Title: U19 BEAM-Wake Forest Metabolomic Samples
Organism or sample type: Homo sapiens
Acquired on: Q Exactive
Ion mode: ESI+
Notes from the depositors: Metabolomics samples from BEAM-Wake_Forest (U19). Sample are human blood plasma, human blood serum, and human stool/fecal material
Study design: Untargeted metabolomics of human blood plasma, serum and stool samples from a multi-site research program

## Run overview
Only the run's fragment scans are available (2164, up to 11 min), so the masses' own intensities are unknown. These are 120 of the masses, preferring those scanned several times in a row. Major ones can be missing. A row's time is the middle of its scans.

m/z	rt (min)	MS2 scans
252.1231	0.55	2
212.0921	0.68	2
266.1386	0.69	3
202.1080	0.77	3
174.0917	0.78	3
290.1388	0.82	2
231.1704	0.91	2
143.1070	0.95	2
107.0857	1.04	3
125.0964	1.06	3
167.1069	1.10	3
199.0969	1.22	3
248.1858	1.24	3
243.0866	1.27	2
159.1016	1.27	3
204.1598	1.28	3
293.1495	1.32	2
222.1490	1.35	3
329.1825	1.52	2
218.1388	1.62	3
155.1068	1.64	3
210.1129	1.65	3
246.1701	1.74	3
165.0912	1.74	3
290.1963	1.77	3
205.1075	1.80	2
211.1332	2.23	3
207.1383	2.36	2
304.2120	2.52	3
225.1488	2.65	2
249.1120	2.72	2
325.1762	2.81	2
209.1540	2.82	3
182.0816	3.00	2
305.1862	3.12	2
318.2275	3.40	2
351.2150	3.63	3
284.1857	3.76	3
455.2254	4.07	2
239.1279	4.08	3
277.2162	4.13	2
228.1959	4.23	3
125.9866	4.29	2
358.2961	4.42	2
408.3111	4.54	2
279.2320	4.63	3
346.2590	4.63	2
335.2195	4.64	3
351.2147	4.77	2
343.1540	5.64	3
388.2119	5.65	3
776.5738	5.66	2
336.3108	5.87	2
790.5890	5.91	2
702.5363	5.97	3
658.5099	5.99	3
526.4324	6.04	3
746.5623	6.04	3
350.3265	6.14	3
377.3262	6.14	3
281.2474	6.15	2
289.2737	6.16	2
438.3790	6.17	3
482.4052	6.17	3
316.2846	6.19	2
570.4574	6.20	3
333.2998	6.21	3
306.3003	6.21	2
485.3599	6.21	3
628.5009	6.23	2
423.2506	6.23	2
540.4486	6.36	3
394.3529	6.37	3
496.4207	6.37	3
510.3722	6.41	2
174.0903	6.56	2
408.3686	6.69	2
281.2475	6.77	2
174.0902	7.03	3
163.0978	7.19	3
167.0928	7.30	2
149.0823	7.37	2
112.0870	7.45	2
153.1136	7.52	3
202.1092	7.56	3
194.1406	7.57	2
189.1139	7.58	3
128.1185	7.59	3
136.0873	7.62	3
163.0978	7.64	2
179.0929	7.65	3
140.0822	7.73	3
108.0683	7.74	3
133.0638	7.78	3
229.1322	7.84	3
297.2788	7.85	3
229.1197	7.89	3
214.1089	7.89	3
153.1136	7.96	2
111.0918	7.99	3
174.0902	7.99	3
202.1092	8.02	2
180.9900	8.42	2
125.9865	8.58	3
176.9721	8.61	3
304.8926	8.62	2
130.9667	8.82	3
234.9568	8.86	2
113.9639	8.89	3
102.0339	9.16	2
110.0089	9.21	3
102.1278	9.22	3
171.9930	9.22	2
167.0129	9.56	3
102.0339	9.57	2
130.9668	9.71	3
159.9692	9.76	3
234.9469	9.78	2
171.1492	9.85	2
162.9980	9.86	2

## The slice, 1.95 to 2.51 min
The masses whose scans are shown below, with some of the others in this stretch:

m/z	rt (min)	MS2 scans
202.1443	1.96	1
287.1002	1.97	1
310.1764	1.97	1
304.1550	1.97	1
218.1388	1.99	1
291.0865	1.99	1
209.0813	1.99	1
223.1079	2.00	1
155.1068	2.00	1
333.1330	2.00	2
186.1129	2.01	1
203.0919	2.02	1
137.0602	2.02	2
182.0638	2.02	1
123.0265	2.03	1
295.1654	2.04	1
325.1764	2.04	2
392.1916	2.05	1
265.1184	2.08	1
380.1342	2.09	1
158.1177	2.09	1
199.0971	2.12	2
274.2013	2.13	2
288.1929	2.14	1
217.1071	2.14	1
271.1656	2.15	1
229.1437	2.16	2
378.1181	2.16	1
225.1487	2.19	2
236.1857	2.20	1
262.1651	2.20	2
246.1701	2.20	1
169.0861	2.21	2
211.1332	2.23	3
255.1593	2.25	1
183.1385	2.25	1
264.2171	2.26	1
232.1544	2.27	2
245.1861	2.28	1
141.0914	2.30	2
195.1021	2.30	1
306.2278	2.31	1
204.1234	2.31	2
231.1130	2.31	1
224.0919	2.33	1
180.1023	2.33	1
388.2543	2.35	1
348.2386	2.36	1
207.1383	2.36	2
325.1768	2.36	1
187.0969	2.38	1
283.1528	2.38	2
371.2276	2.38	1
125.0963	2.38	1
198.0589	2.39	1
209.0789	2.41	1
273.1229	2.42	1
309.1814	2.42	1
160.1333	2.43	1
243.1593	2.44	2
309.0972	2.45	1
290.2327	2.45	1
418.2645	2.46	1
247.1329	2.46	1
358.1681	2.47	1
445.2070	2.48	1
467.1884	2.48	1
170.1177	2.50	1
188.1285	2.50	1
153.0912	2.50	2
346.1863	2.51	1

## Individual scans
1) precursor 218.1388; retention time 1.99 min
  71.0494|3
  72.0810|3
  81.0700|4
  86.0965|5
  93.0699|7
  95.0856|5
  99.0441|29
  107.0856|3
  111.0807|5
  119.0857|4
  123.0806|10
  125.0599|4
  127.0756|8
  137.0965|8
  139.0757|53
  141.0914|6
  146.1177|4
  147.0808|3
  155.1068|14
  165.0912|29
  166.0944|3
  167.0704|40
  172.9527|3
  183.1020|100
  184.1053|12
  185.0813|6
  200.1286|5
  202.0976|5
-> Composition C10H20NO4+; not identified further. (p = 1.00).
Peaks:
200.1286 = C10H18NO3+ loss of H2O
183.1020 = C10H15O3+ loss of H2O + NH3
165.0912 = C10H13O2+ loss of 2 H2O + NH3
155.1068 = C9H15O2+ loss of CH5NO2
141.0914 = C8H13O2+ loss of C2H7NO2
139.0757 = C8H11O2+
137.0965 = C9H13O+
127.0756 = C7H11O2+ loss of C3H9NO2
125.0599 = C7H9O2+
123.0806 = C8H11O+
111.0807 = C7H11O+ loss of C3H9NO3
99.0441 = C5H7O2+ loss of C5H13NO2
95.0856 = C7H11+ loss of C3H9NO4
93.0699 = C7H9+

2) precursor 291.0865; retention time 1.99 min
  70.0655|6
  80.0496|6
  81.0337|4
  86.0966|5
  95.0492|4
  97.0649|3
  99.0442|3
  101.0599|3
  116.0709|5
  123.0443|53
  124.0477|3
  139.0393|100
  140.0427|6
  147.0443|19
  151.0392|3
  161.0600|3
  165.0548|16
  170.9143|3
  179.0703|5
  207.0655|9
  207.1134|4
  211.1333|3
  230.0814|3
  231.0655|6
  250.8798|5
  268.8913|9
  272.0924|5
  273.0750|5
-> C15H14O6, [M+H]+: epicatechin or an isomer (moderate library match). Oc1cc(O)c2c(c1)OC(c1ccc(O)c(O)c1)C(O)C2 Could also be 3`,4,4`,5,7-Pentahydroxyflavan (Oc1cc(O)c2c(c1)OC(c1ccc(O)c(O)c1)CC2O). Class: Phenylpropanoids and polyketides / Flavonoids.
Peaks:
207.0655 = C11H11O4+ loss of C4H4O2
179.0703 = C10H11O3+ loss of C5H4O3
165.0548 = C9H9O3+ loss of C6H6O3
161.0600 = C10H9O2+ loss of C5H6O4
151.0392 = C8H7O3+ loss of C7H8O3
147.0443 = C9H7O2+ loss of C6H8O4
139.0393 = C7H7O3+ loss of C8H8O3
123.0443 = C7H7O2+ loss of C8H8O4
95.0492 = C6H7O+ loss of C9H8O5

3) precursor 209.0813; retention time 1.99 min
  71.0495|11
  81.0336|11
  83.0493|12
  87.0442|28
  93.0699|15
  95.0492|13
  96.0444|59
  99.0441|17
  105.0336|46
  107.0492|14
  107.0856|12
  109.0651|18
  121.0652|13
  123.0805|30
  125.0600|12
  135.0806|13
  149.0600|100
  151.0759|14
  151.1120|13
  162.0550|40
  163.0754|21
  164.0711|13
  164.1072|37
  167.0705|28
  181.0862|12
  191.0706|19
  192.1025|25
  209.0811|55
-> Composition C11H13O4+; not identified further. (p = 0.99).
Peaks:
209.0811 = C11H13O4+ (precursor)
191.0706 = C11H11O3+ loss of H2O
181.0862 = C10H13O3+ loss of CO
167.0705 = C9H11O3+ loss of C2H2O
163.0754 = C10H11O2+ loss of CH2O2
151.0759 = C9H11O2+ loss of C2H2O2
149.0600 = C9H9O2+ loss of C2H4O2
135.0806 = C9H11O+ loss of C2H2O3
125.0600 = C7H9O2+ loss of C4H4O2
123.0805 = C8H11O+ loss of C3H2O3
121.0652 = C8H9O+ loss of C3H4O3
109.0651 = C7H9O+ loss of C4H4O3
107.0856 = C8H11+ loss of C3H2O4
107.0492 = C7H7O+ loss of C4H6O3
105.0336 = C7H5O+ loss of C4H8O3
99.0441 = C5H7O2+ loss of C6H6O2
95.0492 = C6H7O+ loss of C5H6O3
93.0699 = C7H9+ loss of C4H4O4
87.0442 = C4H7O2+ loss of C7H6O2
83.0493 = C5H7O+ loss of C6H6O3
81.0336 = C5H5O+ loss of C6H8O3
71.0495 = C4H7O+ loss of C7H6O3
Chance of each structure:
Genipin, COC(=O)C1=COC(O)C2C(CO)=CCC12 as [M+H-H2O]+: 0.10
Anserinone A, COC1=CC(=O)C(C)=C(CC(C)=O)C1=O as [M+H]+: 0.04
other: 0.86

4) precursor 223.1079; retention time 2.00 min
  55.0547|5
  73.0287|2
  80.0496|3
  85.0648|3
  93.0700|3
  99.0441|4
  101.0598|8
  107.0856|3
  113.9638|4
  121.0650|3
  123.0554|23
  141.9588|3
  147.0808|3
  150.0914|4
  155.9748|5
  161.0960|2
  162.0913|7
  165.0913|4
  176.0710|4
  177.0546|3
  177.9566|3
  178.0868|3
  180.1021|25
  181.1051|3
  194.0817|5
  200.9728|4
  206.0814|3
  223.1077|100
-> Composition C11H15N2O3+; not identified further. (p = 0.96).
Peaks:
223.1077 = C11H15N2O3+ (precursor)
206.0814 = C11H12NO3+ loss of NH3
194.0817 = C10H12NO3+ loss of CH3N
180.1021 = C10H14NO2+ loss of HNCO
178.0868 = C10H12NO2+ loss of CH3NO
177.0546 = C10H9O3+ loss of CH6N2
176.0710 = C10H10NO2+ loss of CH5NO
165.0913 = C10H13O2+ loss of CH2N2O
162.0913 = C10H12NO+ loss of CH3NO2
150.0914 = C9H12NO+ loss of C2H3NO2
147.0808 = C10H11O+ loss of CH4N2O2
123.0554 = C6H7N2O+ loss of C5H8O2
121.0650 = C8H9O+ loss of C3H6N2O2
107.0856 = C8H11+ loss of C3H4N2O3
101.0598 = C5H9O2+ loss of C6H6N2O
99.0441 = C5H7O2+ loss of C6H8N2O
93.0700 = C7H9+ loss of C4H6N2O3
85.0648 = C5H9O+ loss of C6H6N2O2
80.0496 = C5H6N+ loss of C6H9NO3
73.0287 = C3H5O2+ loss of C8H10N2O
55.0547 = C4H7+ loss of C7H8N2O3

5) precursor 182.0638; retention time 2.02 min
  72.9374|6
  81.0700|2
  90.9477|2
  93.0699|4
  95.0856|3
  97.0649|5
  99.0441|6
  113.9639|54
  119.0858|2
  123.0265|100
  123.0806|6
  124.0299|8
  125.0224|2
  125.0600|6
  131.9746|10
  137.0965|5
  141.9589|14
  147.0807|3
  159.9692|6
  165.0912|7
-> Low-mass fragments fit 123.0806 C8H11O+. No formula scored well. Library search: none.

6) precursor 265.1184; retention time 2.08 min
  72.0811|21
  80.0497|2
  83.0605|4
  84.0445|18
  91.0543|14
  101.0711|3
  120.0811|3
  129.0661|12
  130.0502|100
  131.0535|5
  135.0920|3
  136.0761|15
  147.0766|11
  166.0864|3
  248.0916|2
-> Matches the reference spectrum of Phenylacetylglutamine. Formula C13H16N2O4, ion [M+H]+, structure N=C(O)CCC(N=C(O)Cc1ccccc1)C(=O)O. Class: Organic acids and derivatives / Carboxylic acids and derivatives.
Peaks:
248.0916 = C13H14NO4+ loss of NH3
147.0766 = C5H11N2O3+ loss of C8H6O
136.0761 = C8H10NO+ from *N=C(O)Cc1ccccc1
130.0502 = C5H8NO3+ from *C(CCC(=N)O)C(=O)O
129.0661 = C5H9N2O2+ loss of C8H8O2
101.0711 = C4H9N2O+ loss of C9H8O3
91.0543 = C7H7+ benzyl/tropylium
84.0445 = C4H6NO+ loss of C9H11NO3
83.0605 = C4H7N2+ loss of C9H10O4

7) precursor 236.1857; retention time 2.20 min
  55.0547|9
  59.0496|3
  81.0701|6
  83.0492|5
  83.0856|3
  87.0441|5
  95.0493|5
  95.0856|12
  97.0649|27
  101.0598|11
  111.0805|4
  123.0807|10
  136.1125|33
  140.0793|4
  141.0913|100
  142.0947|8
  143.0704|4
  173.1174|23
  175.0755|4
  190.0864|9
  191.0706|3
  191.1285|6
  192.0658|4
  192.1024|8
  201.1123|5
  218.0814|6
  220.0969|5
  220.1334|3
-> Tentative composition C11H26NO4+. (p = 0.83).
Peaks:
191.1285 = C9H19O4+ loss of C2H7N
173.1174 = C9H17O3+
141.0913 = C8H13O2+
123.0807 = C8H11O+
101.0598 = C5H9O2+
97.0649 = C6H9O+
95.0856 = C7H11+
95.0493 = C6H7O+
87.0441 = C4H7O2+
83.0492 = C5H7O+
81.0701 = C6H9+
55.0547 = C4H7+

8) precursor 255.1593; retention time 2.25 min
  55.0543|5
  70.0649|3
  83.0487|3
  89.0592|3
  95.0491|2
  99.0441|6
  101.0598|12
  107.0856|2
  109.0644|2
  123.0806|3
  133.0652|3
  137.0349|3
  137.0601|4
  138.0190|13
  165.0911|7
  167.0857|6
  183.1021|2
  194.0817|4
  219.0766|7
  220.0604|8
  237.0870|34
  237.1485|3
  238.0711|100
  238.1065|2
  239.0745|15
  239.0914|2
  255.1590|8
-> Tentative composition C14H23O4+. Another ion of the same compound would help confirm this. Much of the strong signal is not assigned to this ion.

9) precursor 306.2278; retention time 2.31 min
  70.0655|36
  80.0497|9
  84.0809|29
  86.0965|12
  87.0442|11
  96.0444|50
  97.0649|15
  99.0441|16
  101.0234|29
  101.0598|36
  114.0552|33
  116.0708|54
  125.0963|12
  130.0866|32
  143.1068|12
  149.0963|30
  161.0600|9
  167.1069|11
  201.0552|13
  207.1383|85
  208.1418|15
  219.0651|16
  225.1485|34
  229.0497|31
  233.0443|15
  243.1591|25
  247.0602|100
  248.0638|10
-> Tentative composition C15H32NO5+. A better scan would help confirm this. (p = 0.78).
Peaks:
243.1591 = C13H23O4+
225.1485 = C13H21O3+
207.1383 = C13H19O2+
167.1069 = C10H15O2+
149.0963 = C10H13O+
143.1068 = C8H15O2+ loss of C7H17NO3
125.0963 = C8H13O+
101.0598 = C5H9O2+
101.0234 = C4H5O3+
99.0441 = C5H7O2+
97.0649 = C6H9O+
87.0442 = C4H7O2+

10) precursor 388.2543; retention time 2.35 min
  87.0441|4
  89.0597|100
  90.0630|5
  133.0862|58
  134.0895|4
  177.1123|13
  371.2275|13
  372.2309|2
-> Tentatively Octaethylene glycol, OCCOCCOCCOCCOCCOCCOCCOCCO (C16H34O9, [M+NH4]+). (p = 0.67). Likely class: Organooxygen compounds.
Peaks:
371.2275 = C16H35O9+ loss of NH3
177.1123 = C8H17O4+
133.0862 = C6H13O3+
89.0597 = C4H9O2+
Chance of each structure for C16H34O9 [M+NH4]+:
Octaethylene glycol, OCCOCCOCCOCCOCCOCCOCCOCCO: 0.67
other: 0.33

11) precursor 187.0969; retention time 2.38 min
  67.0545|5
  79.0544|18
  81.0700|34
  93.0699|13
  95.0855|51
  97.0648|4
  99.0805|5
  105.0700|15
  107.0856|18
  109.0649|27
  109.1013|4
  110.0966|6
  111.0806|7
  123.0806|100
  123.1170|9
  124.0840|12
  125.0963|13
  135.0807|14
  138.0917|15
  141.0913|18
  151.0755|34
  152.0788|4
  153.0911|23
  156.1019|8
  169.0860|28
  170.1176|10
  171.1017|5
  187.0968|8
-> Likely formula C9H14O4 ([M+H]+, ion C9H15O4+). (p = 0.89).
Peaks:
187.0968 = C9H15O4+ (precursor)
169.0860 = C9H13O3+ loss of H2O
151.0755 = C9H11O2+ loss of 2 H2O
141.0913 = C8H13O2+ loss of CH2O2
125.0963 = C8H13O+ loss of CH2O3
123.0806 = C8H11O+ loss of CH2O2 + H2O
111.0806 = C7H11O+ loss of C2H4O3
109.1013 = C8H13+ loss of CH2O4
109.0649 = C7H9O+ loss of C2H6O3
107.0856 = C8H11+ loss of CH4O4
105.0700 = C8H9+
99.0805 = C6H11O+ loss of C3H4O3
97.0648 = C6H9O+ loss of C3H6O3
95.0855 = C7H11+ loss of C2H4O4
93.0699 = C7H9+ loss of C2H6O4
81.0700 = C6H9+ loss of C3H6O4
79.0544 = C6H7+ loss of C3H8O4
67.0545 = C5H7+ loss of C4H8O4

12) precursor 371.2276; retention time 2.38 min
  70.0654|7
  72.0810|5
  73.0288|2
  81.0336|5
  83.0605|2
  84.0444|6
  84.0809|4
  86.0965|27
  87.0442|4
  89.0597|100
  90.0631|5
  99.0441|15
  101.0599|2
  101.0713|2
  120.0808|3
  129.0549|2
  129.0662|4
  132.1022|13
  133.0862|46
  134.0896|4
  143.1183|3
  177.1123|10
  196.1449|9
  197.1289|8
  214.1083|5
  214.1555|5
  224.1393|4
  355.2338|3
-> Elutes with scan 10, and the two masses fit one molecule, C16H34O9, as [M+NH4]+ there and [M+H]+ here. Going by this scan only: Low-mass fragments fit 133.0862 C6H13O3+, 132.1022 C6H14NO2+, 99.0441 C5H7O2+, 89.0597 C4H9O2+, 86.0965 C5H12N+, 84.0444 C4H6NO+, 70.0654 C4H8N+. No formula scored well. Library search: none.

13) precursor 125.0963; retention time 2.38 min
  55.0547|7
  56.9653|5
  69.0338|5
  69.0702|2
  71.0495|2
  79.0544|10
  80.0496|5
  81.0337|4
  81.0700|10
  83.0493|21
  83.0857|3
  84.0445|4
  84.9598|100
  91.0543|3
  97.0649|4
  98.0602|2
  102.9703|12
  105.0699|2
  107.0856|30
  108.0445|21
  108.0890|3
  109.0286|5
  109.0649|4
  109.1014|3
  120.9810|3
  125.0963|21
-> Likely formula C8H12O ([M+H]+, ion C8H13O+). Much of the strong signal is not assigned to this ion.

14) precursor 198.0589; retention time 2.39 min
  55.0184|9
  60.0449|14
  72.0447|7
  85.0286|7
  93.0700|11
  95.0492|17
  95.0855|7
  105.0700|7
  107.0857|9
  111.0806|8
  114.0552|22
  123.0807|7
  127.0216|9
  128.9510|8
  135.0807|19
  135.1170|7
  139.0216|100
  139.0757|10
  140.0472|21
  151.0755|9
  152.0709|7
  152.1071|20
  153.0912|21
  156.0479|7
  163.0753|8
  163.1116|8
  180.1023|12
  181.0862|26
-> Likely formula C9H11NO2S ([M+H]+, ion C9H12NO2S+). (p = 0.82).
Peaks:
156.0479 = C7H10NOS+ loss of C2H2O
152.0709 = C8H10NO2+ loss of CH2S
151.0755 = C9H11O2+ loss of HNS
139.0757 = C8H11O2+ loss of CHNS
139.0216 = C7H7OS+ loss of C2H5NO
135.0807 = C9H11O+ loss of HNOS
127.0216 = C6H7OS+ loss of C3H5NO
123.0807 = C8H11O+ loss of CHNOS
114.0552 = C5H8NO2+ loss of C4H4S
111.0806 = C7H11O+ loss of C2HNOS
107.0857 = C8H11+ loss of CHNO2S
105.0700 = C8H9+ loss of CH3NO2S
95.0855 = C7H11+ loss of C2HNO2S
95.0492 = C6H7O+ loss of C3H5NOS
93.0700 = C7H9+ loss of C2H3NO2S
85.0286 = C4H5O2+ loss of C5H7NS
72.0447 = C3H6NO+ loss of C6H6OS
60.0449 = C2H6NO+ loss of C7H6OS
55.0184 = C3H3O+ loss of C6H9NOS

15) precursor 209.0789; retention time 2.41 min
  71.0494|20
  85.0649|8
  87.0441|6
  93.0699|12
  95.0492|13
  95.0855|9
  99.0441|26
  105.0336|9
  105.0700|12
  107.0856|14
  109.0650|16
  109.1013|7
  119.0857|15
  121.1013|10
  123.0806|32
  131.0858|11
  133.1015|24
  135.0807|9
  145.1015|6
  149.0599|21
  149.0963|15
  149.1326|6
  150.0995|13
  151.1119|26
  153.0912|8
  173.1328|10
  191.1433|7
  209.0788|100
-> Comes out with scan 11, and the two masses fit one molecule, C9H14O4, as [M+H]+ there and [M+Na]+ here. Going by this scan only: Low-mass fragments fit 123.0806 C8H11O+, 109.1013 C8H13+, 109.0650 C7H9O+, 107.0856 C8H11+, 99.0441 C5H7O2+, 95.0855 C7H11+, 95.0492 C6H7O+, 93.0699 C7H9+, 87.0441 C4H7O2+, 85.0649 C5H9O+, 71.0494 C4H7O+. No formula scored well. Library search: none.

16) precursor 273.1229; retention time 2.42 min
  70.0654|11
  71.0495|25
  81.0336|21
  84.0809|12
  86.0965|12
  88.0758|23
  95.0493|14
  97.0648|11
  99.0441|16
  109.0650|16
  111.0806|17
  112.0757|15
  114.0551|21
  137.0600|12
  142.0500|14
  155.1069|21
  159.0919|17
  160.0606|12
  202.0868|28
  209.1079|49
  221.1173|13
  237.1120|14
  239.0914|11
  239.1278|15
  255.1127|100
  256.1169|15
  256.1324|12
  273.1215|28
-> Precursor loses H2O to 255.1127, CH2O2 + H2O to 209.1079. Tentative formulas, best first: C15H17N2O3+ 0.92. Top candidate: [M+H]+ of C15H16N2O3. Assuming C15H17N2O3+: peaks explained: 255.1127 C15H15N2O2+, 209.1079 C14H13N2+, 202.0868 C12H12NO2+, 159.0919 C10H11N2+, 142.0500 C6H8NO3+, 137.0600 C8H9O2+, 114.0551 C5H8NO2+, 112.0757 C6H10NO+, 111.0806 C7H11O+, 109.0650 C7H9O+, 99.0441 C5H7O2+, 97.0648 C6H9O+, 95.0493 C6H7O+, 88.0758 C4H10NO+, 86.0965 C5H12N+, 84.0809 C5H10N+, 81.0336 C5H5O+, 71.0495 C4H7O+, 70.0654 C4H8N+. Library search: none.

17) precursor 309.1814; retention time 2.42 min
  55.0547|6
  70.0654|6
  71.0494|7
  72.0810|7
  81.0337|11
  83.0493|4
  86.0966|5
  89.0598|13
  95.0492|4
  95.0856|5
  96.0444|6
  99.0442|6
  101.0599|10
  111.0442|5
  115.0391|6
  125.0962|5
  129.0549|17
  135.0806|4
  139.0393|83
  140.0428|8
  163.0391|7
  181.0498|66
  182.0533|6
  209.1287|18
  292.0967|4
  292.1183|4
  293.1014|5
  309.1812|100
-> Tentative composition C16H25N2O4+. This spectrum alone may not be enough to confirm it. (p = 0.57).
Peaks:
309.1812 = C16H25N2O4+ (precursor)
209.1287 = C11H17N2O2+ loss of C5H8O2
181.0498 = C9H9O4+ loss of C7H16N2
163.0391 = C9H7O3+ loss of C7H18N2O
139.0393 = C7H7O3+ loss of C9H18N2O
135.0806 = C9H11O+ loss of C7H14N2O3
129.0549 = C6H9O3+ loss of C10H16N2O
125.0962 = C8H13O+ loss of C8H12N2O3
115.0391 = C5H7O3+ loss of C11H18N2O
111.0442 = C6H7O2+ loss of C10H18N2O2
101.0599 = C5H9O2+
99.0442 = C5H7O2+
96.0444 = C5H6NO+
95.0856 = C7H11+
95.0492 = C6H7O+
86.0966 = C5H12N+
83.0493 = C5H7O+
81.0337 = C5H5O+
72.0810 = C4H10N+
71.0494 = C4H7O+
70.0654 = C4H8N+
55.0547 = C4H7+

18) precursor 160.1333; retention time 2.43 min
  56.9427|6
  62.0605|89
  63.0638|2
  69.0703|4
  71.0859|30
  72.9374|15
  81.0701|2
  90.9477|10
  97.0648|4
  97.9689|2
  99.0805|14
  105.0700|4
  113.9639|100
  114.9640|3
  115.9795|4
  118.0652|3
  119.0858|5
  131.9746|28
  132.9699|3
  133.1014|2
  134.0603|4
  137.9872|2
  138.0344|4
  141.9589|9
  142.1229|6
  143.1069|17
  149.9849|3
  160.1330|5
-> Composition C8H18NO2+; not identified further. Much of the strong signal is not assigned to this ion.

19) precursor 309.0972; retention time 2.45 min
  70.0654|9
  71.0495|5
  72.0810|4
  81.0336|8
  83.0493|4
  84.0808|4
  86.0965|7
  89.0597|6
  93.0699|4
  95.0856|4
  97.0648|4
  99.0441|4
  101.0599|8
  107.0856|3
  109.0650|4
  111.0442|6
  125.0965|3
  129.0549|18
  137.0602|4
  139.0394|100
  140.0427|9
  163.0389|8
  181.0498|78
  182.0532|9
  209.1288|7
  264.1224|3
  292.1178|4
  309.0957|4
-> Tentative composition C15H17O7+. (p = 0.88).
Peaks:
309.0957 = C15H17O7+ (precursor)
181.0498 = C9H9O4+ loss of C6H8O3
163.0389 = C9H7O3+ loss of C6H10O4
139.0394 = C7H7O3+ loss of C8H10O4
129.0549 = C6H9O3+ loss of C9H8O4
111.0442 = C6H7O2+ loss of C9H10O5
109.0650 = C7H9O+
101.0599 = C5H9O2+
95.0856 = C7H11+
89.0597 = C4H9O2+
83.0493 = C5H7O+
81.0336 = C5H5O+
71.0495 = C4H7O+

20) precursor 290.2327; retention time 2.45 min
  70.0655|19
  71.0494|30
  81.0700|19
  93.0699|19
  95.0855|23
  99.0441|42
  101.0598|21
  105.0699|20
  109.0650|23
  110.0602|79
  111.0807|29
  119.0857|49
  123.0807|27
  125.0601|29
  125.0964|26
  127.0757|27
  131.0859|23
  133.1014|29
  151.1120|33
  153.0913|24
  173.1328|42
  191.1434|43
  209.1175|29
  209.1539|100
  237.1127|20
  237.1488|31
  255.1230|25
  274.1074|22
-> Tentative composition C15H32NO4+. (p = 0.63).
Peaks:
209.1539 = C13H21O2+
191.1434 = C13H19O+
173.1328 = C13H17+
153.0913 = C9H13O2+
151.1120 = C10H15O+
133.1014 = C10H13+
131.0859 = C10H11+
127.0757 = C7H11O2+
125.0964 = C8H13O+
125.0601 = C7H9O2+
123.0807 = C8H11O+
119.0857 = C9H11+
111.0807 = C7H11O+
109.0650 = C7H9O+
105.0699 = C8H9+
101.0598 = C5H9O2+ loss of C10H23NO2
99.0441 = C5H7O2+
95.0855 = C7H11+
93.0699 = C7H9+
81.0700 = C6H9+
71.0494 = C4H7O+

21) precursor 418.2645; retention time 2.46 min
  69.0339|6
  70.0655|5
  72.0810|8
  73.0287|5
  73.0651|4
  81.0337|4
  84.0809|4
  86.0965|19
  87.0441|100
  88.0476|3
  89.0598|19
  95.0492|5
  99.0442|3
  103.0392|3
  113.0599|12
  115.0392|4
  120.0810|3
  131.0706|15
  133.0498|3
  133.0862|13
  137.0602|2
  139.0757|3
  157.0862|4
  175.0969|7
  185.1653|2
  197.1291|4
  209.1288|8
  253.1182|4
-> Tentative composition C17H40NO10+. (p = 0.59).
Peaks:
175.0969 = C8H15O4+
133.0862 = C6H13O3+
131.0706 = C6H11O3+
115.0392 = C5H7O3+
113.0599 = C6H9O2+
95.0492 = C6H7O+
89.0598 = C4H9O2+
87.0441 = C4H7O2+
81.0337 = C5H5O+
73.0287 = C3H5O2+
69.0339 = C4H5O+
Chance of each structure for C17H36O10 [M+NH4]+:
COC(O)COCCOCCOCCOCCOCCOCCOCCO: 0.11
other: 0.89

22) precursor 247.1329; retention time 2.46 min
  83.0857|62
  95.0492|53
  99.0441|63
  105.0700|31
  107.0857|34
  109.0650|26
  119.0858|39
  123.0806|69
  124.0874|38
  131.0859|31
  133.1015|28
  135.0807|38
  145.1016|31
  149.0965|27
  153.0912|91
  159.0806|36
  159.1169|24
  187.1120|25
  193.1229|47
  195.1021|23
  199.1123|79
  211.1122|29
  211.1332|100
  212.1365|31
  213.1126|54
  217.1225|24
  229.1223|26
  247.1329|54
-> Composition C15H19O3+; not identified further. (p = 0.99).
Peaks:
247.1329 = C15H19O3+ (precursor)
229.1223 = C15H17O2+ loss of H2O
217.1225 = C14H17O2+ loss of CH2O
211.1122 = C15H15O+ loss of 2 H2O
199.1123 = C14H15O+ loss of CH4O2
195.1021 = C11H15O3+ loss of C4H4
193.1229 = C12H17O2+ loss of C3H2O
187.1120 = C13H15O+ loss of C2H4O2
159.1169 = C12H15+ loss of C3H4O3
159.0806 = C11H11O+ loss of C4H8O2
153.0912 = C9H13O2+ loss of C6H6O
149.0965 = C10H13O+ loss of C5H6O2
145.1016 = C11H13+ loss of C4H6O3
135.0807 = C9H11O+ loss of C6H8O2
133.1015 = C10H13+ loss of C5H6O3
131.0859 = C10H11+ loss of C5H8O3
123.0806 = C8H11O+ loss of C7H8O2
119.0858 = C9H11+ loss of C6H8O3
109.0650 = C7H9O+ loss of C8H10O2
107.0857 = C8H11+ loss of C7H8O3
105.0700 = C8H9+ loss of C7H10O3
99.0441 = C5H7O2+ loss of C10H12O
95.0492 = C6H7O+ loss of C9H12O2
83.0857 = C6H11+ loss of C9H8O3

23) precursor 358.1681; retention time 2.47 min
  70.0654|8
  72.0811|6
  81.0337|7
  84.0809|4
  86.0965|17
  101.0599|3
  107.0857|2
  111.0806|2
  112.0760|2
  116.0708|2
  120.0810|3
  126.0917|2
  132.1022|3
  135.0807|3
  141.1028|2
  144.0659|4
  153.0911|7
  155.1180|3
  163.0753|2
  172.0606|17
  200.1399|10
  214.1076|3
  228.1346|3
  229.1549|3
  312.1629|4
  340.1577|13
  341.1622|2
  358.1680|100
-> Tentative composition C17H28NO5S+. A better scan would help confirm this. (p = 0.81).
Peaks:
358.1680 = C17H28NO5S+ (precursor)
340.1577 = C17H26NO4S+ loss of H2O
312.1629 = C16H26NO3S+ loss of CH2O2
214.1076 = C10H16NO4+ loss of C7H12OS
172.0606 = C7H10NO4+ loss of C10H18OS
163.0753 = C10H11O2+ loss of C7H17NO3S
153.0911 = C9H13O2+
144.0659 = C6H10NO3+
135.0807 = C9H11O+
132.1022 = C6H14NO2+
126.0917 = C7H12NO+
120.0810 = C8H10N+
116.0708 = C5H10NO2+
112.0760 = C6H10NO+
111.0806 = C7H11O+
107.0857 = C8H11+
101.0599 = C5H9O2+
86.0965 = C5H12N+
84.0809 = C5H10N+
81.0337 = C5H5O+
72.0811 = C4H10N+
70.0654 = C4H8N+

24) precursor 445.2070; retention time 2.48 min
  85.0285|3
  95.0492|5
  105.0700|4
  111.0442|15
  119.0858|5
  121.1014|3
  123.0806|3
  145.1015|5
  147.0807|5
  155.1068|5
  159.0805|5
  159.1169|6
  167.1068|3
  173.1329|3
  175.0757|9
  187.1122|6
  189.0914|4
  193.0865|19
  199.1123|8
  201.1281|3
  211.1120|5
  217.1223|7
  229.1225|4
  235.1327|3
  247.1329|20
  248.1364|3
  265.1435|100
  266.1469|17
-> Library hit: C(C)(C=CC1(O)C2(C)COC1(C)CC(OC1OC(CO)C(O)C(O)C1O)C2)=CC(=O)O; C21H32O10; [M+H]+. Isomers are not excluded. Class: Lipids and lipid-like molecules > Prenol lipids.
Peaks:
265.1435 = C15H21O4+ loss of C6H12O6
247.1329 = C15H19O3+ loss of C6H14O7
229.1225 = C15H17O2+
217.1223 = C14H17O2+
211.1120 = C15H15O+
201.1281 = C14H17O+
199.1123 = C14H15O+
193.0865 = C11H13O3+
189.0914 = C12H13O2+
187.1122 = C13H15O+
175.0757 = C11H11O2+
173.1329 = C13H17+
159.1169 = C12H15+
159.0805 = C11H11O+
147.0807 = C10H11O+
145.1015 = C11H13+
123.0806 = C8H11O+
119.0858 = C9H11+
111.0442 = C6H7O2+
105.0700 = C8H9+
95.0492 = C6H7O+
85.0285 = C4H5O2+

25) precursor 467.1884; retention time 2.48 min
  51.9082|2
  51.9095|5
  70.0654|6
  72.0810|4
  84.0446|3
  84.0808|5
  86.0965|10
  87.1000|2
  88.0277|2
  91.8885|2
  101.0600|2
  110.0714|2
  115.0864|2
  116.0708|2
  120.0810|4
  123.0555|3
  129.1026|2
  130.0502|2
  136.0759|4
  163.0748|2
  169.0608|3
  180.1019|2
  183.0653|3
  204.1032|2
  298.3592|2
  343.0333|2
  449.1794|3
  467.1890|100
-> Comes out with scan 24, and together they fit one molecule, C21H32O10, as [M+H]+ there and [M+Na]+ here. Going by this scan only: Precursor loses H2O to 449.1794. Tentative formulas, best first: C19H27N6O8+ 0.65. Top candidate: [M+H]+ of C19H26N6O8. Assuming C19H27N6O8+: fragments: 449.1794 C19H25N6O7+, 204.1032 C12H14NO2+, 183.0653 C9H11O4+, 180.1019 C10H14NO2+, 169.0608 C7H9N2O3+, 163.0748 C10H11O2+, 136.0759 C8H10NO+, 130.0502 C5H8NO3+, 129.1026 C6H13N2O+, 123.0555 C6H7N2O+, 120.0810 C8H10N+, 116.0708 C5H10NO2+, 115.0864 C5H11N2O+, 110.0714 C5H8N3+, 101.0600 C5H9O2+, 86.0965 C5H12N+, 84.0808 C5H10N+, 84.0446 C4H6NO+, 72.0810 C4H10N+, 70.0654 C4H8N+. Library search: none.

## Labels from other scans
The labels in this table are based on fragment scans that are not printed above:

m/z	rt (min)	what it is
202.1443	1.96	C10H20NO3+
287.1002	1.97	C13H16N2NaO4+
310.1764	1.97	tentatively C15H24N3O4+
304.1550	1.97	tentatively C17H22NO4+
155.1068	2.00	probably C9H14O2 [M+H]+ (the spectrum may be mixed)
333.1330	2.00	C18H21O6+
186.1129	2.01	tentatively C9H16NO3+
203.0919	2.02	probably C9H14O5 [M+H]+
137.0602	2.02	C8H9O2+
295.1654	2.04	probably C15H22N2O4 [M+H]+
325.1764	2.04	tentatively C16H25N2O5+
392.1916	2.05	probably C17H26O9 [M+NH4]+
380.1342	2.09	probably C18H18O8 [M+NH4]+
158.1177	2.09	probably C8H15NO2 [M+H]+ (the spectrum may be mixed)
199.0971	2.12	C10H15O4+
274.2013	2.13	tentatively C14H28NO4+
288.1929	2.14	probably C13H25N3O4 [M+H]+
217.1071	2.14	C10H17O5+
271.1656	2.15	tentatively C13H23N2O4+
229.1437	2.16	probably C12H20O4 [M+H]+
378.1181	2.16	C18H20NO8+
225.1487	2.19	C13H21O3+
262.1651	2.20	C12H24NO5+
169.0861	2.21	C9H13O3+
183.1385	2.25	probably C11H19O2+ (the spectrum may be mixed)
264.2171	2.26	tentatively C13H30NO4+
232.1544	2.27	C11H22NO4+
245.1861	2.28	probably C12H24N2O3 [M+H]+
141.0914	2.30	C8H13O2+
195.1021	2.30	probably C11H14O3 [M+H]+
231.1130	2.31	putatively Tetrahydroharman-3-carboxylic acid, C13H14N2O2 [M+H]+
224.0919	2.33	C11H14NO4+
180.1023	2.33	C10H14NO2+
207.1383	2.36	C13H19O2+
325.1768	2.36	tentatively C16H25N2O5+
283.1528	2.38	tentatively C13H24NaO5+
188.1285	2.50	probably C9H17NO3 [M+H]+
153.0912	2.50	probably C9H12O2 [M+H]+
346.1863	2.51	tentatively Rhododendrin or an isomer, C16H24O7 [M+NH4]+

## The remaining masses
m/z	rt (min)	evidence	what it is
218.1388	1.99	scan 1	C10H20NO4+
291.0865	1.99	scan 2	tentatively epicatechin or an isomer, C15H14O6 [M+H]+
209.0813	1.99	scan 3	C11H13O4+
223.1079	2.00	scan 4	C11H15N2O3+
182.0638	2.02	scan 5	unknown
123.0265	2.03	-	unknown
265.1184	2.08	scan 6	putatively Phenylacetylglutamine, C13H16N2O4 [M+H]+
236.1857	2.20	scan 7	tentatively C11H26NO4+
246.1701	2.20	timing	probably [M+NH4]+ of the molecule that gives 229.1437 (C12H20O4)
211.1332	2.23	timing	probably [M+H-H2O]+ of the molecule that gives 229.1437 (C12H20O4)
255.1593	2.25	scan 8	tentatively C14H23O4+ (the spectrum may be mixed)
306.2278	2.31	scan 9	tentatively C15H32NO5+
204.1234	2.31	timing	probably [M+NH4]+ of the molecule that gives 187.0969 (C9H14O4)
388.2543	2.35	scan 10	tentatively Octaethylene glycol, C16H34O9 [M+NH4]+, usually a lab contaminant
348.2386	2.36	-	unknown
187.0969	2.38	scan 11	probably C9H14O4 [M+H]+
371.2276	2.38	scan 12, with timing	probably [M+H]+ of the molecule that gives 388.2543 (tentatively Octaethylene glycol), usually a lab contaminant
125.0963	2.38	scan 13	probably C8H12O [M+H]+ (the spectrum may be mixed)
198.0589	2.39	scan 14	probably C9H11NO2S [M+H]+
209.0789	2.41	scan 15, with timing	probably [M+Na]+ of the molecule that gives 187.0969 (C9H14O4)
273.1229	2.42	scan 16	unknown
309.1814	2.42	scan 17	tentatively C16H25N2O4+
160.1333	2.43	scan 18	probably C8H18NO2+ (the spectrum may be mixed)
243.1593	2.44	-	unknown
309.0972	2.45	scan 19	tentatively C15H17O7+
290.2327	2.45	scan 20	tentatively C15H32NO4+
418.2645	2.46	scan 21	tentatively C17H40NO10+
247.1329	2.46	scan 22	C15H19O3+
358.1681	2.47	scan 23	tentatively C17H28NO5S+
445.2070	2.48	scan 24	putatively CC(C=CC1(O)C2(C)COC1(C)CC(OC1OC(CO)C(O)C(O)C1O)C2)=CC(=O)O or an isomer, C21H32O10 [M+H]+
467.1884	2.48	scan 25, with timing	probably [M+Na]+ of the molecule that gives 445.2070 (C21H32O10)
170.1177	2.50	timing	probably [M+NH4]+ of the molecule that gives 153.0912 (C9H12O2)

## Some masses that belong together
- At 2.16 min, 3 masses probably come from one molecule, C12H20O4: 229.1437 [M+H]+, 246.1701 [M+NH4]+ and 211.1332 [M+H-H2O]+.
- At 2.35 min, 2 masses probably come from one molecule, tentatively Octaethylene glycol (C16H34O9), usually a lab contaminant: 388.2543 [M+NH4]+ and 371.2276 [M+H]+.
- At 2.38 min, 3 masses probably come from one molecule, C9H14O4: 187.0969 [M+H]+, 209.0789 [M+Na]+ and 204.1234 [M+NH4]+.
- At 2.48 min, 2 masses probably come from one molecule, putatively CC(C=CC1(O)C2(C)COC1(C)CC(OC1OC(CO)C(O)C(O)C1O)C2)=CC(=O)O or an isomer (C21H32O10): 445.2070 [M+H]+ and 467.1884 [M+Na]+.
- At 2.50 min, 2 masses probably come from one molecule, C9H12O2: 153.0912 [M+H]+ and 170.1177 [M+NH4]+.